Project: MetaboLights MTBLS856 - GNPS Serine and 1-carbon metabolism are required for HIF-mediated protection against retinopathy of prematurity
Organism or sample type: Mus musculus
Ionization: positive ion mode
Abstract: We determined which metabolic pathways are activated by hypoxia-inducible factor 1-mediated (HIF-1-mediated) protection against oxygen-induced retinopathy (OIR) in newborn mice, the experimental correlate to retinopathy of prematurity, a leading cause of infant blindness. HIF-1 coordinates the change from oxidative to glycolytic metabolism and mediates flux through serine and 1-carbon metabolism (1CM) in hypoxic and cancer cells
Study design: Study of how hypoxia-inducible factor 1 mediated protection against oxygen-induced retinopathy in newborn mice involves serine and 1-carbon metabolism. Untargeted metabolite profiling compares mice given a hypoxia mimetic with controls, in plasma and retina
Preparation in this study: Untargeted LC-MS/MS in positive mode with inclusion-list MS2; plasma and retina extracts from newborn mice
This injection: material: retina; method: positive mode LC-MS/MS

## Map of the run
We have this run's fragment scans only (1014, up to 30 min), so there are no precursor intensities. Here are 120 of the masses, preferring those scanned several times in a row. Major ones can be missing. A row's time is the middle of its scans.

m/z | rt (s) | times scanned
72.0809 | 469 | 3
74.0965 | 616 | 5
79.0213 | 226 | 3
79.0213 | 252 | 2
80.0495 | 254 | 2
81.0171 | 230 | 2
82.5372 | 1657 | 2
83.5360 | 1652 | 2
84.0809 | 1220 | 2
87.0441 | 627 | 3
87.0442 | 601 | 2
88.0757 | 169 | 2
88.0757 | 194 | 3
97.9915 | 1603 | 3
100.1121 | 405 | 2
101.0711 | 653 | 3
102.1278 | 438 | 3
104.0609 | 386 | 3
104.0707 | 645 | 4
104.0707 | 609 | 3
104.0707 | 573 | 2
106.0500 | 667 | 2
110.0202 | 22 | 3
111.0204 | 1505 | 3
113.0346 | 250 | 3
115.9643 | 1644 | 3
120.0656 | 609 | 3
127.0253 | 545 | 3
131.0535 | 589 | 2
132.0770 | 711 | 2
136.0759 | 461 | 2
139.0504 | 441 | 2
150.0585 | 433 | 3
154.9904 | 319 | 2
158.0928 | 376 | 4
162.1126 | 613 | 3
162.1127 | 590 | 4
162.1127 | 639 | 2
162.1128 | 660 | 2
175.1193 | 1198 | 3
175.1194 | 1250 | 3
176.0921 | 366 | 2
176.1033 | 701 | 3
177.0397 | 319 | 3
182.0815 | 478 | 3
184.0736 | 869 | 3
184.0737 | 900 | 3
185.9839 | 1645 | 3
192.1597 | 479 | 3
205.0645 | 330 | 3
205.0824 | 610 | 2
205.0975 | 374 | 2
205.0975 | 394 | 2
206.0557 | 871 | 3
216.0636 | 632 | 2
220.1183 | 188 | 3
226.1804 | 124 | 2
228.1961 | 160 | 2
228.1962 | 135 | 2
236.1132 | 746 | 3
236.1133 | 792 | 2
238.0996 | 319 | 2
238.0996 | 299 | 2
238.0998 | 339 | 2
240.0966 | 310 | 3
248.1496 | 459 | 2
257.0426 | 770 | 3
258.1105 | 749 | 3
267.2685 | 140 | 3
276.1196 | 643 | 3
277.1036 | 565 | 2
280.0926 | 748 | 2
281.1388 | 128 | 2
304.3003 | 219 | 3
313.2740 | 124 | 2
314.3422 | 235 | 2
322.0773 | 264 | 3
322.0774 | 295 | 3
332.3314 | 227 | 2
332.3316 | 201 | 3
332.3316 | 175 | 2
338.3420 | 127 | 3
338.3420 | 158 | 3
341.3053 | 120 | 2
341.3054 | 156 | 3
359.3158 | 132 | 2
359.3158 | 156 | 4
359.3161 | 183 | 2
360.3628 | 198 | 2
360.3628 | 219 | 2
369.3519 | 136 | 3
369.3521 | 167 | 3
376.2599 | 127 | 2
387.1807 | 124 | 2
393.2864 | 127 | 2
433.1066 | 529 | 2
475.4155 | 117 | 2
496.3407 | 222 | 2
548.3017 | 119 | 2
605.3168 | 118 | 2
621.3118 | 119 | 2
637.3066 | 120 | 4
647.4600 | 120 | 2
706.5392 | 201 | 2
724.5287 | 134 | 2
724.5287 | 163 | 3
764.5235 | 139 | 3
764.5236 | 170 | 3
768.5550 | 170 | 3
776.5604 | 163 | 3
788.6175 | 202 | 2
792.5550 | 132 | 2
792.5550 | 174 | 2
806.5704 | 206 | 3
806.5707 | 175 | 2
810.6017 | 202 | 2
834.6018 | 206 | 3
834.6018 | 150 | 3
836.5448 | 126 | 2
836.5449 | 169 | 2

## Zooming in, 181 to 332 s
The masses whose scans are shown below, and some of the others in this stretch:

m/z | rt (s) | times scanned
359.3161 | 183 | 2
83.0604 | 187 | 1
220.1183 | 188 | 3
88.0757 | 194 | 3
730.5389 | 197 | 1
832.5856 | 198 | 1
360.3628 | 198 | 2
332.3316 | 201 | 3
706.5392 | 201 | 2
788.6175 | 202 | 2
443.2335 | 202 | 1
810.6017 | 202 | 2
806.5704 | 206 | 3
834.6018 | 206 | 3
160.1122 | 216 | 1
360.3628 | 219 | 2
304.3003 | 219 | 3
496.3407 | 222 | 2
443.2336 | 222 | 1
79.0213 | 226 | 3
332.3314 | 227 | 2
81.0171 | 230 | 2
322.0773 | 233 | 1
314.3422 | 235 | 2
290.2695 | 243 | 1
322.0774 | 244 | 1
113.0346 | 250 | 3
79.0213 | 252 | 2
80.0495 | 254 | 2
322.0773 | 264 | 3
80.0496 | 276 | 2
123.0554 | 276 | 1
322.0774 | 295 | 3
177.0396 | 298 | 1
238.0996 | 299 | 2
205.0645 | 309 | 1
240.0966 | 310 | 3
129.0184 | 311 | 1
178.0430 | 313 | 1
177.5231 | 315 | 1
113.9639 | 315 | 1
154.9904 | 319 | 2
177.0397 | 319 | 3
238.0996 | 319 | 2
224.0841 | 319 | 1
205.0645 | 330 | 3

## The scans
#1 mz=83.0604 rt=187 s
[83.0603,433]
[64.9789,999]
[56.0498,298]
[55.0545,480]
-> C4H7N2+; most likely C4H6N2 as [M+H]+. No structure assigned.

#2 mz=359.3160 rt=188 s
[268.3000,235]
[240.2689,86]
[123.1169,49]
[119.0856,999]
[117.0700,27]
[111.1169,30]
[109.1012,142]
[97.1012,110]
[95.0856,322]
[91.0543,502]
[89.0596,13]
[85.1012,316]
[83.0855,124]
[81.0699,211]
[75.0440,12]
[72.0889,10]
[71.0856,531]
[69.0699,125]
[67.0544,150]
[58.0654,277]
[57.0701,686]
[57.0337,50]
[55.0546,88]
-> Tentatively the lipid MG 18:0 (C21H42O4, [M+H]+). Estimated probability 0.62.
Peaks:
- 123.1169 C9H15+
- 119.0856 C9H11+
- 109.1012 C8H13+
- 97.1012 C7H13+
- 95.0856 C7H11+
- 91.0543 C7H7+
- 85.1012 C6H13+
- 83.0855 C6H11+
- 81.0699 C6H9+
- 71.0856 C5H11+
- 69.0699 C5H9+
- 67.0544 C5H7+
- 57.0701 C4H9+
- 57.0337 C3H5O+
- 55.0546 C4H7+

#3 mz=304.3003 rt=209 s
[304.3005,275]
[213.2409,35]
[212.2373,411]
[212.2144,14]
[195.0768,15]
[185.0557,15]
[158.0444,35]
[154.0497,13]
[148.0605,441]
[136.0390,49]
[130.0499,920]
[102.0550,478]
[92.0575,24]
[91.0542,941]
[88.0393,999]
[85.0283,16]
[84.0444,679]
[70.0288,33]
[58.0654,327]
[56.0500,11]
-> The ion is C21H38N+. Some main peaks are unassigned, so the spectrum may be mixed.

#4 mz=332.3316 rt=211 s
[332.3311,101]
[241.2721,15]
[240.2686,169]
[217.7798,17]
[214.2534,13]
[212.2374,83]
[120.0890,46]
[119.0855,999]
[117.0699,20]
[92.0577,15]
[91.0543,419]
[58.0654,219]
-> Ion formula probably C23H42N+. Estimated probability 0.79.
Peaks:
- 332.3311 C23H42N+ (precursor)
- 240.2686 C16H34N+ loss of C7H8
- 212.2374 C14H30N+
- 119.0855 C9H11+
- 91.0543 C7H7+
- 58.0654 C3H8N+

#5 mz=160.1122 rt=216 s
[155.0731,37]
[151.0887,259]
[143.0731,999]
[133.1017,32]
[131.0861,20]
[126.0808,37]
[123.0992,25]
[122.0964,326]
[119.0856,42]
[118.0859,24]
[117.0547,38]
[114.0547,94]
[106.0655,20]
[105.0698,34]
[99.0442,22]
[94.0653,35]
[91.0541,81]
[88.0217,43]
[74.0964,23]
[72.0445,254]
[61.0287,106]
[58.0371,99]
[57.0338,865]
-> C11H14N+; most likely C11H13N as [M+H]+. No structure assigned.

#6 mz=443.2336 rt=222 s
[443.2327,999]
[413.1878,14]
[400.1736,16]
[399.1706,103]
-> The ion is C28H31N2O3+. Estimated probability 1.00. Likely class: Benzopyrans.
Peaks:
- 443.2327 C28H31N2O3+ (precursor)
- 399.1706 C25H23N2O3+ loss of C3H8

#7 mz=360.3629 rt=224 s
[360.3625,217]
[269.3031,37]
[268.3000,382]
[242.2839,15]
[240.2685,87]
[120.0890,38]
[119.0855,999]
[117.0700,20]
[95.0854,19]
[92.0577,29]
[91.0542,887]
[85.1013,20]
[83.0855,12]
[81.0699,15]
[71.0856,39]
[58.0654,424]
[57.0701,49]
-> The ion is C25H46N+. Estimated probability 1.00. Likely class: Benzene and substituted derivatives.
Peaks:
- 360.3625 C25H46N+ (precursor)
- 268.3000 C18H38N+ loss of C7H8
- 240.2685 C16H34N+
- 119.0855 C9H11+
- 91.0542 C7H7+
- 58.0654 C3H8N+
- 57.0701 C4H9+

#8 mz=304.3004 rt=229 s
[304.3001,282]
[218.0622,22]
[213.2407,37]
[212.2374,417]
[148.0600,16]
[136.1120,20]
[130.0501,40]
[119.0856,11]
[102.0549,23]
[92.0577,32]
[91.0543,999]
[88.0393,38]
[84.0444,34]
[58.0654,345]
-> [M]+ of C21H38N: Benzododecinium, CCCCCCCCCCCC[N+](C)(C)Cc1ccccc1, or an isomer much like it. Estimated probability 0.96. Likely class: Benzene and substituted derivatives.
Peaks:
- 304.3001 C21H38N+ (precursor)
- 212.2374 C14H30N+ loss of C7H8
- 91.0543 C7H7+
- 58.0654 C3H8N+

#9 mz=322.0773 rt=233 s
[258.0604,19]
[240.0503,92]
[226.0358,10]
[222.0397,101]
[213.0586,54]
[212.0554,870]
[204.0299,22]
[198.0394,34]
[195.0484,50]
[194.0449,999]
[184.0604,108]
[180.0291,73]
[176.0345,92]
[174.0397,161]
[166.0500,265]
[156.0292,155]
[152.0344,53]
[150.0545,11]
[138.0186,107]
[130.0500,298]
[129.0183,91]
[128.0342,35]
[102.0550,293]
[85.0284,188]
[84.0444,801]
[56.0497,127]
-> C11H16NO10+; most likely C11H15NO10 as [M+H]+. No structure assigned. Estimated probability 1.00. Likely class: Carboxylic acids and derivatives.
Peaks:
- 240.0503 C10H10NO6+
- 222.0397 C10H8NO5+
- 212.0554 C9H10NO5+
- 194.0449 C9H8NO4+
- 184.0604 C8H10NO4+
- 180.0291 C8H6NO4+
- 176.0345 C9H6NO3+
- 174.0397 C6H8NO5+
- 166.0500 C8H8NO3+
- 156.0292 C6H6NO4+
- 152.0344 C7H6NO3+
- 138.0186 C6H4NO3+
- 130.0500 C5H8NO3+
- 129.0183 C5H5O4+
- 102.0550 C4H8NO2+
- 85.0284 C4H5O2+
- 84.0444 C4H6NO+
- 56.0497 C3H6N+

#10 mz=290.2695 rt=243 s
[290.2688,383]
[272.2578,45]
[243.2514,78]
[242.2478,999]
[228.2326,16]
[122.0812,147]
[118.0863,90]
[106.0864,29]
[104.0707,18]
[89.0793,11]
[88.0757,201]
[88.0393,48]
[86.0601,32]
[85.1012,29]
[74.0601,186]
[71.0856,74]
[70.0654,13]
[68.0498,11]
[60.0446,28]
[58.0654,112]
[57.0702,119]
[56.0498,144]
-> The ion is C16H36NO3+. Estimated probability 0.99. Likely class: Organonitrogen compounds.
Peaks:
- 290.2688 C16H36NO3+ (precursor)
- 272.2578 C16H34NO2+ loss of H2O
- 242.2478 C15H32NO+ loss of CH4O2
- 122.0812 C4H12NO3+
- 118.0863 C5H12NO2+
- 88.0757 C4H10NO+
- 88.0393 C3H6NO2+
- 74.0601 C3H8NO+
- 71.0856 C5H11+
- 58.0654 C3H8N+
- 57.0702 C4H9+
- 56.0498 C3H6N+

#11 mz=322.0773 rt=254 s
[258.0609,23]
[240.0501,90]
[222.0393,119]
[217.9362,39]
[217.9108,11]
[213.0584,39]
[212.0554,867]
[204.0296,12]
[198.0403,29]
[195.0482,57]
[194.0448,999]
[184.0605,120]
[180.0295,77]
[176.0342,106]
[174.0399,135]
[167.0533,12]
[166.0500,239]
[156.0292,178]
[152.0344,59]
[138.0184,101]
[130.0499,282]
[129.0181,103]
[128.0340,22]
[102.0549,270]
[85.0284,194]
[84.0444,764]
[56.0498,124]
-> C11H16NO10+; most likely C11H15NO10 as [M+H]+. No structure assigned. Estimated probability 1.00. Likely class: Carboxylic acids and derivatives.
Peaks:
- 240.0501 C10H10NO6+
- 222.0393 C10H8NO5+
- 212.0554 C9H10NO5+
- 194.0448 C9H8NO4+
- 184.0605 C8H10NO4+
- 180.0295 C8H6NO4+
- 176.0342 C9H6NO3+
- 174.0399 C6H8NO5+
- 166.0500 C8H8NO3+
- 156.0292 C6H6NO4+
- 152.0344 C7H6NO3+
- 138.0184 C6H4NO3+
- 130.0499 C5H8NO3+
- 129.0181 C5H5O4+
- 102.0549 C4H8NO2+
- 85.0284 C4H5O2+
- 84.0444 C4H6NO+
- 56.0498 C3H6N+

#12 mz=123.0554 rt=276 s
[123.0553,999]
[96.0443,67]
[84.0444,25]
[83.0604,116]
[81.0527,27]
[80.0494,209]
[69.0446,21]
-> [M+H]+ of C6H6N2O, probably Nicotinamide, NC(=O)c1cccnc1. Estimated probability 0.88. Likely class: Pyridines and derivatives.
Peaks:
- 123.0553 C6H7N2O+ (precursor)
- 96.0443 C5H6NO+ loss of HCN
- 84.0444 C4H6NO+ loss of C2HN
- 80.0494 C5H6N+ loss of HNCO
- 69.0446 C3H5N2+ loss of C3H2O
Chance of each structure for C6H6N2O [M+H]+:
- 88% Nicotinamide, NC(=O)c1cccnc1
- 6% Isonicotinamide, NC(=O)c1ccncc1
- 6% none of these

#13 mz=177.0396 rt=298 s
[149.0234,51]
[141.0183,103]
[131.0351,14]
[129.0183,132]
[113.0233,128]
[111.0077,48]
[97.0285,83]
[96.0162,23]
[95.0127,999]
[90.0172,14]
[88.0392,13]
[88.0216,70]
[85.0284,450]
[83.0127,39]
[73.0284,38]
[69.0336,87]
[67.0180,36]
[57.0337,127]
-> Level 2: Ascorbic acid | C6H8O6 | [M+H]+ | O=C1OC(C(O)CO)C(O)=C1O The spectrum does not separate it from OCC(O)c1oc(O)c(O)c1O. Compound class: Organoheterocyclic compounds > Dihydrofurans.
Peaks:
- 141.0183 C6H5O4+ loss of 2 H2O
- 129.0183 C5H5O4+ loss of CH4O2
- 113.0233 C5H5O3+ loss of CH2O2 + H2O
- 111.0077 C5H3O3+
- 97.0285 C5H5O2+ loss of CH4O4
- 95.0127 C5H3O2+
- 85.0284 C4H5O2+ loss of C2H4O4
- 83.0127 C4H3O2+ loss of C2H6O4
- 73.0284 C3H5O2+
- 69.0336 C4H5O+
- 67.0180 C4H3O+
- 57.0337 C3H5O+

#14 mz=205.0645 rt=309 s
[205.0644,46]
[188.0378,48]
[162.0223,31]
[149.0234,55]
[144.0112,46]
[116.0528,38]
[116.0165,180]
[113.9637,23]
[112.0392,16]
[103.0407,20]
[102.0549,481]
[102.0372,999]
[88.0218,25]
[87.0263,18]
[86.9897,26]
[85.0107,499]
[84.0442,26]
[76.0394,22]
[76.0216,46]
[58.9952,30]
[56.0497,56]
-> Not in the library, but it fragments like Cys-gly (NC(CS)C(=O)NCC(=O)O) offset by +26.0157 = +C2H2. (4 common, 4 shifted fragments) Formula C7H12N2O3S, [M+H]+. The link is tentative.
Peaks:
- 205.0644 C7H13N2O3S+ (precursor)
- 188.0378 C7H10NO3S+ loss of NH3
- 162.0223 C5H8NO3S+ loss of C2H5N
- 144.0112 C5H6NO2S+ loss of C2H7NO
- 116.0165 C4H6NOS+ loss of C3H7NO2
- 112.0392 C5H6NO2+ loss of C2H7NOS
- 102.0549 C4H8NO2+
- 102.0372 C4H8NS+
- 88.0218 C3H6NS+
- 86.9897 C3H3OS+
- 85.0107 C4H5S+
- 76.0394 C2H6NO2+
- 76.0216 C2H6NS+
- 58.9952 C2H3S+

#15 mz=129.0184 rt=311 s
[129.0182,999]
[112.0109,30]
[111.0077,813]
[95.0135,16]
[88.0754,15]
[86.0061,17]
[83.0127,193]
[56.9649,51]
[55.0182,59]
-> The ion is C5H5O4+. May be an in-source fragment. Estimated probability 1.00.
Peaks:
- 129.0182 C5H5O4+ (precursor)
- 111.0077 C5H3O3+ loss of H2O
- 83.0127 C4H3O2+ loss of CH2O2
- 55.0182 C3H3O+ loss of C2H2O3

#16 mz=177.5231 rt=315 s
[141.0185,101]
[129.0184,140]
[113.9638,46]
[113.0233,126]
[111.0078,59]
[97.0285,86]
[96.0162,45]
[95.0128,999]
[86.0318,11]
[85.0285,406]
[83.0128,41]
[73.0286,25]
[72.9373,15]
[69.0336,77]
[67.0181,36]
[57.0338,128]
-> No confident formula. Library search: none.

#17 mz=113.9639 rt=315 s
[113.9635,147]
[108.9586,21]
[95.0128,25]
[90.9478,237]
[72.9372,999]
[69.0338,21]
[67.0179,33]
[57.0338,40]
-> Probably not a sample metabolite as such: iron adduct ion, FeC2H4NO+. Estimated probability 0.97.

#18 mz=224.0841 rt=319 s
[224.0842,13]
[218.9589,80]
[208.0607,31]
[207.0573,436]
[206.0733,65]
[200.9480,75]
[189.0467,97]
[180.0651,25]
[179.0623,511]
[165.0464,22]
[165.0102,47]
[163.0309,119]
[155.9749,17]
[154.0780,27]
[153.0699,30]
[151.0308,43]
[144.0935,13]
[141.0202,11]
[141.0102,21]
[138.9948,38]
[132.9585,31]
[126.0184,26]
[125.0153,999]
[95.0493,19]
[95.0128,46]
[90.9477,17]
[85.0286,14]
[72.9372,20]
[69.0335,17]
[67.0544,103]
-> The ion is C12H15ClNO+. Estimated probability 1.00. Likely class: Benzene and substituted derivatives.
Peaks:
- 224.0842 C12H15ClNO+ (precursor)
- 207.0573 C12H12ClO+ loss of NH3
- 206.0733 C12H13ClN+ loss of H2O
- 189.0467 C12H10Cl+ loss of H2O + NH3
- 179.0623 C11H12Cl+ loss of CH3NO
- 165.0102 C9H6ClO+ loss of C3H9N
- 163.0309 C10H8Cl+ loss of C2H7NO
- 151.0308 C9H8Cl+ loss of C3H7NO
- 125.0153 C7H6Cl+ loss of C5H9NO
- 67.0544 C5H7+

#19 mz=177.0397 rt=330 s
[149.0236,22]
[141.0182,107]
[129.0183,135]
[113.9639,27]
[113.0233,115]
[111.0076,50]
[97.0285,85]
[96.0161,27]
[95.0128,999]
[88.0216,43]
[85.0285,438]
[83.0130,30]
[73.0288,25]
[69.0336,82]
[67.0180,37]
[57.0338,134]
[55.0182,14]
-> Ascorbic acid, C6H8O6, [M+H]+, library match (level 2). SMILES O=C1OC(C(O)CO)C(O)=C1O Alternative with the same formula: OCC(O)c1oc(O)c(O)c1O. Class: Organoheterocyclic compounds / Dihydrofurans.
Peaks:
- 141.0182 C6H5O4+ loss of 2 H2O
- 129.0183 C5H5O4+ loss of CH4O2
- 113.0233 C5H5O3+ loss of CH2O2 + H2O
- 111.0076 C5H3O3+
- 97.0285 C5H5O2+ loss of CH4O4
- 95.0128 C5H3O2+
- 85.0285 C4H5O2+ loss of C2H4O4
- 83.0130 C4H3O2+ loss of C2H6O4
- 73.0288 C3H5O2+
- 69.0336 C4H5O+
- 67.0180 C4H3O+
- 57.0338 C3H5O+
- 55.0182 C3H3O+

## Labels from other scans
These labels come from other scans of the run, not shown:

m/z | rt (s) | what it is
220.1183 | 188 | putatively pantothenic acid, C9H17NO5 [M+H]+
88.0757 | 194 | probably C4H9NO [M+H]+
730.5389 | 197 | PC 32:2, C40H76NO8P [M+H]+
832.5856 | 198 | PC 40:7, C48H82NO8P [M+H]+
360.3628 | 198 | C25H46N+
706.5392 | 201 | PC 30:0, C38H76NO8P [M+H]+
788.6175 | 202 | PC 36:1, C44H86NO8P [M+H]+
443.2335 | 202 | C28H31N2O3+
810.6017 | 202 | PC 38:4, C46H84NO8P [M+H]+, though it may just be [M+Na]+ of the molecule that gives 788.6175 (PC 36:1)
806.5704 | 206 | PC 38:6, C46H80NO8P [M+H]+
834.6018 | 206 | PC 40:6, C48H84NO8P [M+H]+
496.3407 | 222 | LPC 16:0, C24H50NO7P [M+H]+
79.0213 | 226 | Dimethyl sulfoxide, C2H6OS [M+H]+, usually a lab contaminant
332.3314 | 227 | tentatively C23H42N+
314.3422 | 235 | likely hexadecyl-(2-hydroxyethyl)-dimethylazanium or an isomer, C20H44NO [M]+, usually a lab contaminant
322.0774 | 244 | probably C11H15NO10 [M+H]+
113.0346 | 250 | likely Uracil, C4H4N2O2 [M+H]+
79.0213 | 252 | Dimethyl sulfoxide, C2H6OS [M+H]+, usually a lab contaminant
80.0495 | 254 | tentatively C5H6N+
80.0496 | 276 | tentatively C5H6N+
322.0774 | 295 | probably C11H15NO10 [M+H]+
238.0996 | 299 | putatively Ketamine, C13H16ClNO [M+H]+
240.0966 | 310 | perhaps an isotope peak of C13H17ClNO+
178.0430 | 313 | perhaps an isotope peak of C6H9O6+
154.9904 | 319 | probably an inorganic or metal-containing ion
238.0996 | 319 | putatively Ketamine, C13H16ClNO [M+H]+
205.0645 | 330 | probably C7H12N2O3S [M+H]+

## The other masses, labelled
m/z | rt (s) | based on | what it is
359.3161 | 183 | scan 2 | tentatively MG 18:0, C21H42O4 [M+H]+
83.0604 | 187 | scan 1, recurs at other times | probably C4H6N2 [M+H]+ (perhaps background, or a peak's tail)
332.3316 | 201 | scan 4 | tentatively C23H42N+
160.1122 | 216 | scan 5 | probably C11H13N [M+H]+
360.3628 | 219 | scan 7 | C25H46N+
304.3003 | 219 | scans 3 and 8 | Benzododecinium or an isomer, C21H38N [M]+, usually a lab contaminant
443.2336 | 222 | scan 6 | C28H31N2O3+
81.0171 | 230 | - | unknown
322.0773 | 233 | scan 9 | probably C11H15NO10 [M+H]+
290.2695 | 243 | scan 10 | C16H36NO3+
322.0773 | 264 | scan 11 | probably C11H15NO10 [M+H]+
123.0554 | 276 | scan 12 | likely Nicotinamide, C6H6N2O [M+H]+
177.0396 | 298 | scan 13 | putatively Ascorbic acid or an isomer, C6H8O6 [M+H]+
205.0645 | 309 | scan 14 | probably C7H12N2O3S [M+H]+
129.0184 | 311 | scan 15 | C5H5O4+
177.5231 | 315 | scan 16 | unknown
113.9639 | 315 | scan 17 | probably an iron adduct ion
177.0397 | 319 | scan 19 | putatively Ascorbic acid or an isomer, C6H8O6 [M+H]+
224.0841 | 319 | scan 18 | C12H15ClNO+